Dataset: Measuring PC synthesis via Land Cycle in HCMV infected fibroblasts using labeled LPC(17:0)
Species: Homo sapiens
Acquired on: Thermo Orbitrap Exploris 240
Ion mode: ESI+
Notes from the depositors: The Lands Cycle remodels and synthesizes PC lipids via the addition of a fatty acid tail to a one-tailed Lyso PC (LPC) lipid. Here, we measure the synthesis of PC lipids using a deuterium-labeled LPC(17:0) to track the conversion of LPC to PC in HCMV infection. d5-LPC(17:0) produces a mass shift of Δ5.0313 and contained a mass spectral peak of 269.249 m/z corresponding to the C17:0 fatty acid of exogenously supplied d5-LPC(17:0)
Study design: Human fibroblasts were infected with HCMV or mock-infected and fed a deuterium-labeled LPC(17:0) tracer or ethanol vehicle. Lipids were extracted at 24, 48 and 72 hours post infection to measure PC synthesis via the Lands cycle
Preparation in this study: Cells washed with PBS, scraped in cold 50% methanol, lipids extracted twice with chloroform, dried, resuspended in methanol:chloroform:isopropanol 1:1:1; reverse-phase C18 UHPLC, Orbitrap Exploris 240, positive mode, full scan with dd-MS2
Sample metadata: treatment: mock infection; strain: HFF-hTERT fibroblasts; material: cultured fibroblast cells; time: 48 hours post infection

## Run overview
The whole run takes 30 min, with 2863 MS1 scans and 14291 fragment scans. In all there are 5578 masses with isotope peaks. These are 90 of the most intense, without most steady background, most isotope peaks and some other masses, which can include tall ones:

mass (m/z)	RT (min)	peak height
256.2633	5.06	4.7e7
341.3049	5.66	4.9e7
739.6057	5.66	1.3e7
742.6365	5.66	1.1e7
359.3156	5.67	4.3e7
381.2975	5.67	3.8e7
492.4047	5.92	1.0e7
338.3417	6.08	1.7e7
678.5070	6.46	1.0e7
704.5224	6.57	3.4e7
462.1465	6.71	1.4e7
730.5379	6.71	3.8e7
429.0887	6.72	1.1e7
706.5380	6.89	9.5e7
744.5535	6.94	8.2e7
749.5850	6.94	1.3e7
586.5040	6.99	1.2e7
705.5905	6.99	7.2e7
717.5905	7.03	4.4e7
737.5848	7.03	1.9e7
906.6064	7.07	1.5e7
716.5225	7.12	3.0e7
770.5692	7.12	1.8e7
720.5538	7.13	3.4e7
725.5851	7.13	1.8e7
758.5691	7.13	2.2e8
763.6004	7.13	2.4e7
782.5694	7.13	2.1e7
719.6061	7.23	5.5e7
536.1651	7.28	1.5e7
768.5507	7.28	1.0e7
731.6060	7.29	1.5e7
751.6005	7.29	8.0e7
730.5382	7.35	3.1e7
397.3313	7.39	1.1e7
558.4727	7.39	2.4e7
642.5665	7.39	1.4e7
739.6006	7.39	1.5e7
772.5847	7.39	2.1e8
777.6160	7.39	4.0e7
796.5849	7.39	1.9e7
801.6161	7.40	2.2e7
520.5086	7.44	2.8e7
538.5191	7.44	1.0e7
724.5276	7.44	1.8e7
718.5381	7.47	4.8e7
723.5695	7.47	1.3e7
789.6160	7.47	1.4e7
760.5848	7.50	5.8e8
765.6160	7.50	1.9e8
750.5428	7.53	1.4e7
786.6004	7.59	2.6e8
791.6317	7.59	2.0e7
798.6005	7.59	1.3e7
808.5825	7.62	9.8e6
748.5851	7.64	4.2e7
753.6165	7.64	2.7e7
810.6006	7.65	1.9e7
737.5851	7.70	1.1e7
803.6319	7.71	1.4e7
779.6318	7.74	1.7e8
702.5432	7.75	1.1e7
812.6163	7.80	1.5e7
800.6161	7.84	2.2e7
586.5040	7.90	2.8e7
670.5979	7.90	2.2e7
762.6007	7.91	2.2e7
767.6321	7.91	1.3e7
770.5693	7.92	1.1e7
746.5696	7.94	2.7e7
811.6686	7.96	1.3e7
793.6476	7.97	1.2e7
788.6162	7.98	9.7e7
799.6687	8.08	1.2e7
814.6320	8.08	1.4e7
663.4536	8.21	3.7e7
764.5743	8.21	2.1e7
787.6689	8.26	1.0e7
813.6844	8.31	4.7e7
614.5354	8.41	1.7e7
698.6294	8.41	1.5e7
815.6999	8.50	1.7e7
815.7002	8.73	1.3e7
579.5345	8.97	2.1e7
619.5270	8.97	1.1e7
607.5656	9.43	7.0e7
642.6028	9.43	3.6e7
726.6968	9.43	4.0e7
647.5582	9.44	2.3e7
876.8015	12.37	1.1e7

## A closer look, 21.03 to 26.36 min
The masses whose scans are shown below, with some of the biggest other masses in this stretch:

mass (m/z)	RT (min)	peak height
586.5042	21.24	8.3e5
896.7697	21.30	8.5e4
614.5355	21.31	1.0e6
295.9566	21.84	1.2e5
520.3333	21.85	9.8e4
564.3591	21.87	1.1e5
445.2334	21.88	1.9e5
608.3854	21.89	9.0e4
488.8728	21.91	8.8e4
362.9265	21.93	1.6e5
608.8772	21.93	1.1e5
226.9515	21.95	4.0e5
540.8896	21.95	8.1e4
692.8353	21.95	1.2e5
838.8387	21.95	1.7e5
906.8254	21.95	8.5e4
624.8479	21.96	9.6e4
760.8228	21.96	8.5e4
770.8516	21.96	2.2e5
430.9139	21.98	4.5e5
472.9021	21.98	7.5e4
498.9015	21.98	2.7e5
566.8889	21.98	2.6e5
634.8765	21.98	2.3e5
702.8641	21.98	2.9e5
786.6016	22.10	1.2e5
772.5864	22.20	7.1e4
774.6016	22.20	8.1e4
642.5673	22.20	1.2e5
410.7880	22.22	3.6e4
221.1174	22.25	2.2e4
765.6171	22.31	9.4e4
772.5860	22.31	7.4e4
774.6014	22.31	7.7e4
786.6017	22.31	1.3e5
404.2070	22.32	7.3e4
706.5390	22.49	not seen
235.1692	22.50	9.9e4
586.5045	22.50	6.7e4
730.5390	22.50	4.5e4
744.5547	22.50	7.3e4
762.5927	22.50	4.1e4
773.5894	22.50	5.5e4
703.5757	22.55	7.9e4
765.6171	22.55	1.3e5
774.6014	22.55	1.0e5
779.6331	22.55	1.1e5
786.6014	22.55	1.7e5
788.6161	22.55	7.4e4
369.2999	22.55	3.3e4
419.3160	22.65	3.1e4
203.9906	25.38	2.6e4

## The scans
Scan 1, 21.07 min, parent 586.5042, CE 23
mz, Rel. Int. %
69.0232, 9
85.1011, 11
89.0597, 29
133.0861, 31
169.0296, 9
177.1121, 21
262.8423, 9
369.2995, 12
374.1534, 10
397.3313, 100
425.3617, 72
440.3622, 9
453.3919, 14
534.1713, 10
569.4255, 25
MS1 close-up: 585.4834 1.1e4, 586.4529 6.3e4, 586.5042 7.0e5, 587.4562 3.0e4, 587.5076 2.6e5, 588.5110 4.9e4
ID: Tentative composition C34H68NO6+.
Fragment ions:
- 425.3617 C26H49O4+
- 397.3313 C24H45O4+
- 369.2995 C22H41O4+
- 85.1011 C6H13+

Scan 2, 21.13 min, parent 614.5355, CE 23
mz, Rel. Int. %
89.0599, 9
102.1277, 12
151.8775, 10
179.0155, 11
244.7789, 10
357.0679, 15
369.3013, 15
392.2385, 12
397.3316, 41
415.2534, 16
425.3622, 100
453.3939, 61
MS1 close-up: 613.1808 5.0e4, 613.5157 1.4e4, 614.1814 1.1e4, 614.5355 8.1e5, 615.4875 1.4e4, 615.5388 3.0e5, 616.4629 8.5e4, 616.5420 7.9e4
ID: C36H72NO6+; most likely C36H68O6 as [M+NH4]+. No structure assigned. Likely class: Glycerolipids.
Fragment ions:
- 453.3939 C28H53O4+
- 425.3622 C26H49O4+
- 397.3316 C24H45O4+

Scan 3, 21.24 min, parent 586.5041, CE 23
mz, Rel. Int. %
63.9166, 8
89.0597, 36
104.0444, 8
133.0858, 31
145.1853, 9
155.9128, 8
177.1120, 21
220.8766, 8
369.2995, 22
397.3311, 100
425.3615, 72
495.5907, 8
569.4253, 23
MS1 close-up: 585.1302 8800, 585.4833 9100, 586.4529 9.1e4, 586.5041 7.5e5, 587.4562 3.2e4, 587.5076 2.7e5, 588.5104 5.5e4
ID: Tentative composition C34H68NO6+.
Fragment ions:
- 425.3615 C26H49O4+
- 397.3311 C24H45O4+
- 369.2995 C22H41O4+

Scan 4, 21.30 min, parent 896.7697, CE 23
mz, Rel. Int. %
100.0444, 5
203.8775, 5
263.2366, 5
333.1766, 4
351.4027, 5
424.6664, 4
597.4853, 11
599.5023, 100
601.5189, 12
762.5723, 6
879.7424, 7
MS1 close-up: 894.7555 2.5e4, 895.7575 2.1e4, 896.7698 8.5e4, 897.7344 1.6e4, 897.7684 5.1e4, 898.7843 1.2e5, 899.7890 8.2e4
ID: [M+NH4]+ of TG 54:6, C57H98O6 (rule-based lipid annotation).
Fragment ions:
- 879.7424 C57H99O6+ loss of NH3
- 601.5189 C39H69O4+
- 599.5023 C39H67O4+
- 263.2366 C18H31O+

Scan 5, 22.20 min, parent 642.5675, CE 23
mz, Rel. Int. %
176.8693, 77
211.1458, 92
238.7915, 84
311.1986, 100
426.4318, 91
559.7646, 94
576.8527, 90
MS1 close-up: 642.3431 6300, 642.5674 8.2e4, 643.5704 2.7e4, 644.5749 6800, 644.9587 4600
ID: Tentative composition C38H76NO6+. A better scan would help confirm this. Some main peaks are unassigned, so the spectrum may be mixed.

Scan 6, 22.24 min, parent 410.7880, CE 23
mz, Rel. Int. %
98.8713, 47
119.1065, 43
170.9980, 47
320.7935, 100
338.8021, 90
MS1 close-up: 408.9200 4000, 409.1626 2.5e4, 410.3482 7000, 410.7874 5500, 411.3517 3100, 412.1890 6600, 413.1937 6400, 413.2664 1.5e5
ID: Likely inorganic or metal-containing ion. The spectrum may be mixed.

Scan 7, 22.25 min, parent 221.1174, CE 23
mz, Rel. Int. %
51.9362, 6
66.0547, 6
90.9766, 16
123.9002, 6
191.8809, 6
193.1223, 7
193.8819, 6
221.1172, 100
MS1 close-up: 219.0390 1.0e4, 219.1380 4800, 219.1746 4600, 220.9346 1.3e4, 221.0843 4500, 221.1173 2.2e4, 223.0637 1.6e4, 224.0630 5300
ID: Tentative composition C13H17O3+. Possibly formed in the source.

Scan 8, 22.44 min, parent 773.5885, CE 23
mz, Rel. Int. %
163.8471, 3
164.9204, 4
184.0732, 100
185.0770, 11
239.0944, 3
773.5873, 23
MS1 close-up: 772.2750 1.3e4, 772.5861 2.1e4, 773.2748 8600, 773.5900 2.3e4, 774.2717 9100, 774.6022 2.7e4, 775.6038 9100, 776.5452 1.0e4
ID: Tentative composition C43H83NO8P+.

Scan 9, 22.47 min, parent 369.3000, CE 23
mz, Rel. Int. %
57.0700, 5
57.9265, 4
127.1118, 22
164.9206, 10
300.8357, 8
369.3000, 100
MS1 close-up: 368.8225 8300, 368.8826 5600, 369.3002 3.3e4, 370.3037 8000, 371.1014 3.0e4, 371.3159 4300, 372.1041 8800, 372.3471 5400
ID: The ion is C22H41O4+. A better scan would help confirm this.
Fragment ions:
- 369.3000 C22H41O4+ precursor
- 127.1118 C8H15O+
- 57.0700 C4H9+
Possible structures for C22H40O4 [M+H]+ (probability):
- [2-(2-ethylhexanoyloxy)cyclohexyl] 2-ethylhexanoate, CCCCC(CC)C(=O)OC1CCCCC1OC(=O)C(CC)CCCC (0.11)
- [3-(2-ethylhexanoyloxy)cyclohexyl] 2-ethylhexanoate, CCCCC(CC)C(=O)OC1CCCC(OC(=O)C(CC)CCCC)C1 (0.07)
- [4-(2-ethylhexanoyloxy)cyclohexyl] 2-ethylhexanoate, CCCCC(CC)C(=O)OC1CCC(OC(=O)C(CC)CCCC)CC1 (0.06)
- [(1R,2R)-2-octanoyloxycyclohexyl] octanoate, CCCCCCCC(=O)OC1CCCCC1OC(=O)CCCCCCC (0.05)
- not listed (0.71)

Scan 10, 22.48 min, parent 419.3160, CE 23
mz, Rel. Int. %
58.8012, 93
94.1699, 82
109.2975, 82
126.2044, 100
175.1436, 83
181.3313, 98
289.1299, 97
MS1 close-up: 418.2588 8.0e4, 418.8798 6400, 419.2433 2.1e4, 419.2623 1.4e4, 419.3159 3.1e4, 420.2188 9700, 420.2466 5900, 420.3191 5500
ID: Tentative composition C26H43O4+. A better scan would help confirm this. Some main peaks are unassigned, so the spectrum may be mixed. The spectrum may be mixed.

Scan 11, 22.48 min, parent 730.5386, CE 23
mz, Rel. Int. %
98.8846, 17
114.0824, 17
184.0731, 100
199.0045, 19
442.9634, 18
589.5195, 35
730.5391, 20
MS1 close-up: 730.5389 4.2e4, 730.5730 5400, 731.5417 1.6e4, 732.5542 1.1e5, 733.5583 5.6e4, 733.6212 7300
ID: Tentative composition C40H77NO8P+.
Fragment ions:
- 730.5391 C40H77NO8P+ precursor
- 589.5195 C38H69O4+
- 184.0731 C5H15NO4P+

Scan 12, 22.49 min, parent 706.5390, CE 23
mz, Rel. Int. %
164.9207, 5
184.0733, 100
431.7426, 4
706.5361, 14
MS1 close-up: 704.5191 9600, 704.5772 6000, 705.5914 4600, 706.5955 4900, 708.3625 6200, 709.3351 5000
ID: Probably PC 30:0, C38H76NO8P, as [M+H]+.
Fragment ions:
- 706.5361 C38H77NO8P+ precursor
- 184.0733 C5H15NO4P+

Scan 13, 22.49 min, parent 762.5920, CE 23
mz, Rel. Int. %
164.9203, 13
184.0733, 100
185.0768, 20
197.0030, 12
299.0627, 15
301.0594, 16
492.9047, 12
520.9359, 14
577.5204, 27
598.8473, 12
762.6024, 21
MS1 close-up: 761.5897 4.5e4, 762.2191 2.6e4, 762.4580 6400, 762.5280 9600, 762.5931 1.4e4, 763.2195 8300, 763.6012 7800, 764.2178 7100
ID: Probably PC 34:1, C42H82NO8P, as [M+H]+. The selected precursor is its M+2 isotope peak. The spectrum may be mixed.

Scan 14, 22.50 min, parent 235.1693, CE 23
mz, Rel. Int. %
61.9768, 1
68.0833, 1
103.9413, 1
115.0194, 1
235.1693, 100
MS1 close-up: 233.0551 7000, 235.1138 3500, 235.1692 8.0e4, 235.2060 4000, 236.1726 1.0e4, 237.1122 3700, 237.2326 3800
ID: Tentative composition C15H23O2+. A better scan would help confirm this.

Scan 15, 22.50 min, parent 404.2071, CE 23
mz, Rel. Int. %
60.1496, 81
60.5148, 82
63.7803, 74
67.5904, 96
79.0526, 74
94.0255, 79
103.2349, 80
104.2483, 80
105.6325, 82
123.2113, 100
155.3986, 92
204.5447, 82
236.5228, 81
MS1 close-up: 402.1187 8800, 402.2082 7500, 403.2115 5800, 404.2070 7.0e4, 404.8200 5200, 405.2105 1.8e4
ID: Tentative composition C22H30NO6+. This ion alone may not settle the call. Some main peaks are unassigned, so the spectrum may be mixed.

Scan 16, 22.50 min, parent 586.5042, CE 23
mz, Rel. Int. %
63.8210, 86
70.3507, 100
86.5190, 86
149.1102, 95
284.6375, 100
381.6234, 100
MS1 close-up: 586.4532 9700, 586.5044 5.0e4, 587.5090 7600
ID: The ion is C34H68NO6+. A better scan would help confirm this. Some main peaks are unassigned, so the spectrum may be mixed.

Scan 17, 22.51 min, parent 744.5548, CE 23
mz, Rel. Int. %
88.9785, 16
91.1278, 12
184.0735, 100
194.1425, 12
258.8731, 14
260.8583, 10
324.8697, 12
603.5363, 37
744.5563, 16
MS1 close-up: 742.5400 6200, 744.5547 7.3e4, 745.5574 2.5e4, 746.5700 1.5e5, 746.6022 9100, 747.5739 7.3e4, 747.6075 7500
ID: Tentative composition C41H79NO8P+. Likely class: Glycerophospholipids. A better scan would help confirm this.
Fragment ions:
- 744.5563 C41H79NO8P+ precursor
- 184.0735 C5H15NO4P+

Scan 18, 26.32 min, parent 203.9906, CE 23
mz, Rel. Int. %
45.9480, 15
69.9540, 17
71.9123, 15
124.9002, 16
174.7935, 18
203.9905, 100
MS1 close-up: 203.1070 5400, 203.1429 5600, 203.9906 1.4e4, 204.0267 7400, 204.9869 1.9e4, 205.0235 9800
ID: Likely inorganic or metal-containing ion.

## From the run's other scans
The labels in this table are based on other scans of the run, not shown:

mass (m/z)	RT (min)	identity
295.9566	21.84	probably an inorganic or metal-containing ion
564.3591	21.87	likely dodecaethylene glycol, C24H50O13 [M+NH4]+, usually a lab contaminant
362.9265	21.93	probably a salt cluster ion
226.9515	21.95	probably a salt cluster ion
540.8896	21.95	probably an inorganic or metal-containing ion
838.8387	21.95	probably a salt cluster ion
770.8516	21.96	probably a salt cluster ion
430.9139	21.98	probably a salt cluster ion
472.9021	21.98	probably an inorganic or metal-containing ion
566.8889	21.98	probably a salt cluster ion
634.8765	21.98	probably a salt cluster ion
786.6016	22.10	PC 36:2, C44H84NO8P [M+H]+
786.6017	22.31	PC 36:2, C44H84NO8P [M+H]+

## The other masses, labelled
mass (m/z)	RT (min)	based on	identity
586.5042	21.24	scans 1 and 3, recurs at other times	tentatively C34H68NO6+ (perhaps background, or a peak's tail)
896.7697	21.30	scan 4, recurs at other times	TG 54:6, C57H98O6 [M+NH4]+ (perhaps background, or a peak's tail)
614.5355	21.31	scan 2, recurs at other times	probably C36H68O6 [M+NH4]+ (perhaps background, or a peak's tail)
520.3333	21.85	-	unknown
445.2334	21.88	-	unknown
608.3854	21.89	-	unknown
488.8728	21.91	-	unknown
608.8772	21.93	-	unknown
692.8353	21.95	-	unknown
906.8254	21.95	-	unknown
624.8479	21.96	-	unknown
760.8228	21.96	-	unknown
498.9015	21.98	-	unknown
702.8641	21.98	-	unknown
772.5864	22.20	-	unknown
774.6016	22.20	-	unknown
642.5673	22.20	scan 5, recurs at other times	tentatively C38H76NO6+ (the spectrum may be mixed) (perhaps background, or a peak's tail)
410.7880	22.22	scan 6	probably an inorganic or metal-containing ion
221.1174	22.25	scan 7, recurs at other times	tentatively C13H17O3+ (perhaps background, or a peak's tail)
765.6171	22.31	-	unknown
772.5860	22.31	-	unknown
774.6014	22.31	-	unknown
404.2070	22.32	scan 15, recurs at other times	tentatively C22H30NO6+ (the spectrum may be mixed) (perhaps background, or a peak's tail)
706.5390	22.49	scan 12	likely PC 30:0, C38H76NO8P [M+H]+ (not in the survey scan, so doubtful)
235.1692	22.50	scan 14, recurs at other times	tentatively C15H23O2+ (perhaps background, or a peak's tail)
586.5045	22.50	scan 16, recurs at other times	probably C34H68NO6+ (the spectrum may be mixed) (perhaps background, or a peak's tail)
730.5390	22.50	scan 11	tentatively C40H77NO8P+
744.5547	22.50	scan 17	tentatively C41H79NO8P+
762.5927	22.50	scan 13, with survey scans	probably an isotope peak of 760.5858
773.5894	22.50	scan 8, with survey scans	probably an isotope peak of 772.5856
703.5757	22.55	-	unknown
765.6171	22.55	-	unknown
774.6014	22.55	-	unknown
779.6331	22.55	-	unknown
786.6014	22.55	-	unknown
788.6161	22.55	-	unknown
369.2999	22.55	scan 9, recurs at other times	probably C22H41O4+ (perhaps background, or a peak's tail)
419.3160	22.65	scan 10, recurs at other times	tentatively C26H43O4+ (the spectrum may be mixed) (perhaps background, or a peak's tail)
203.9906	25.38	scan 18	probably an inorganic or metal-containing ion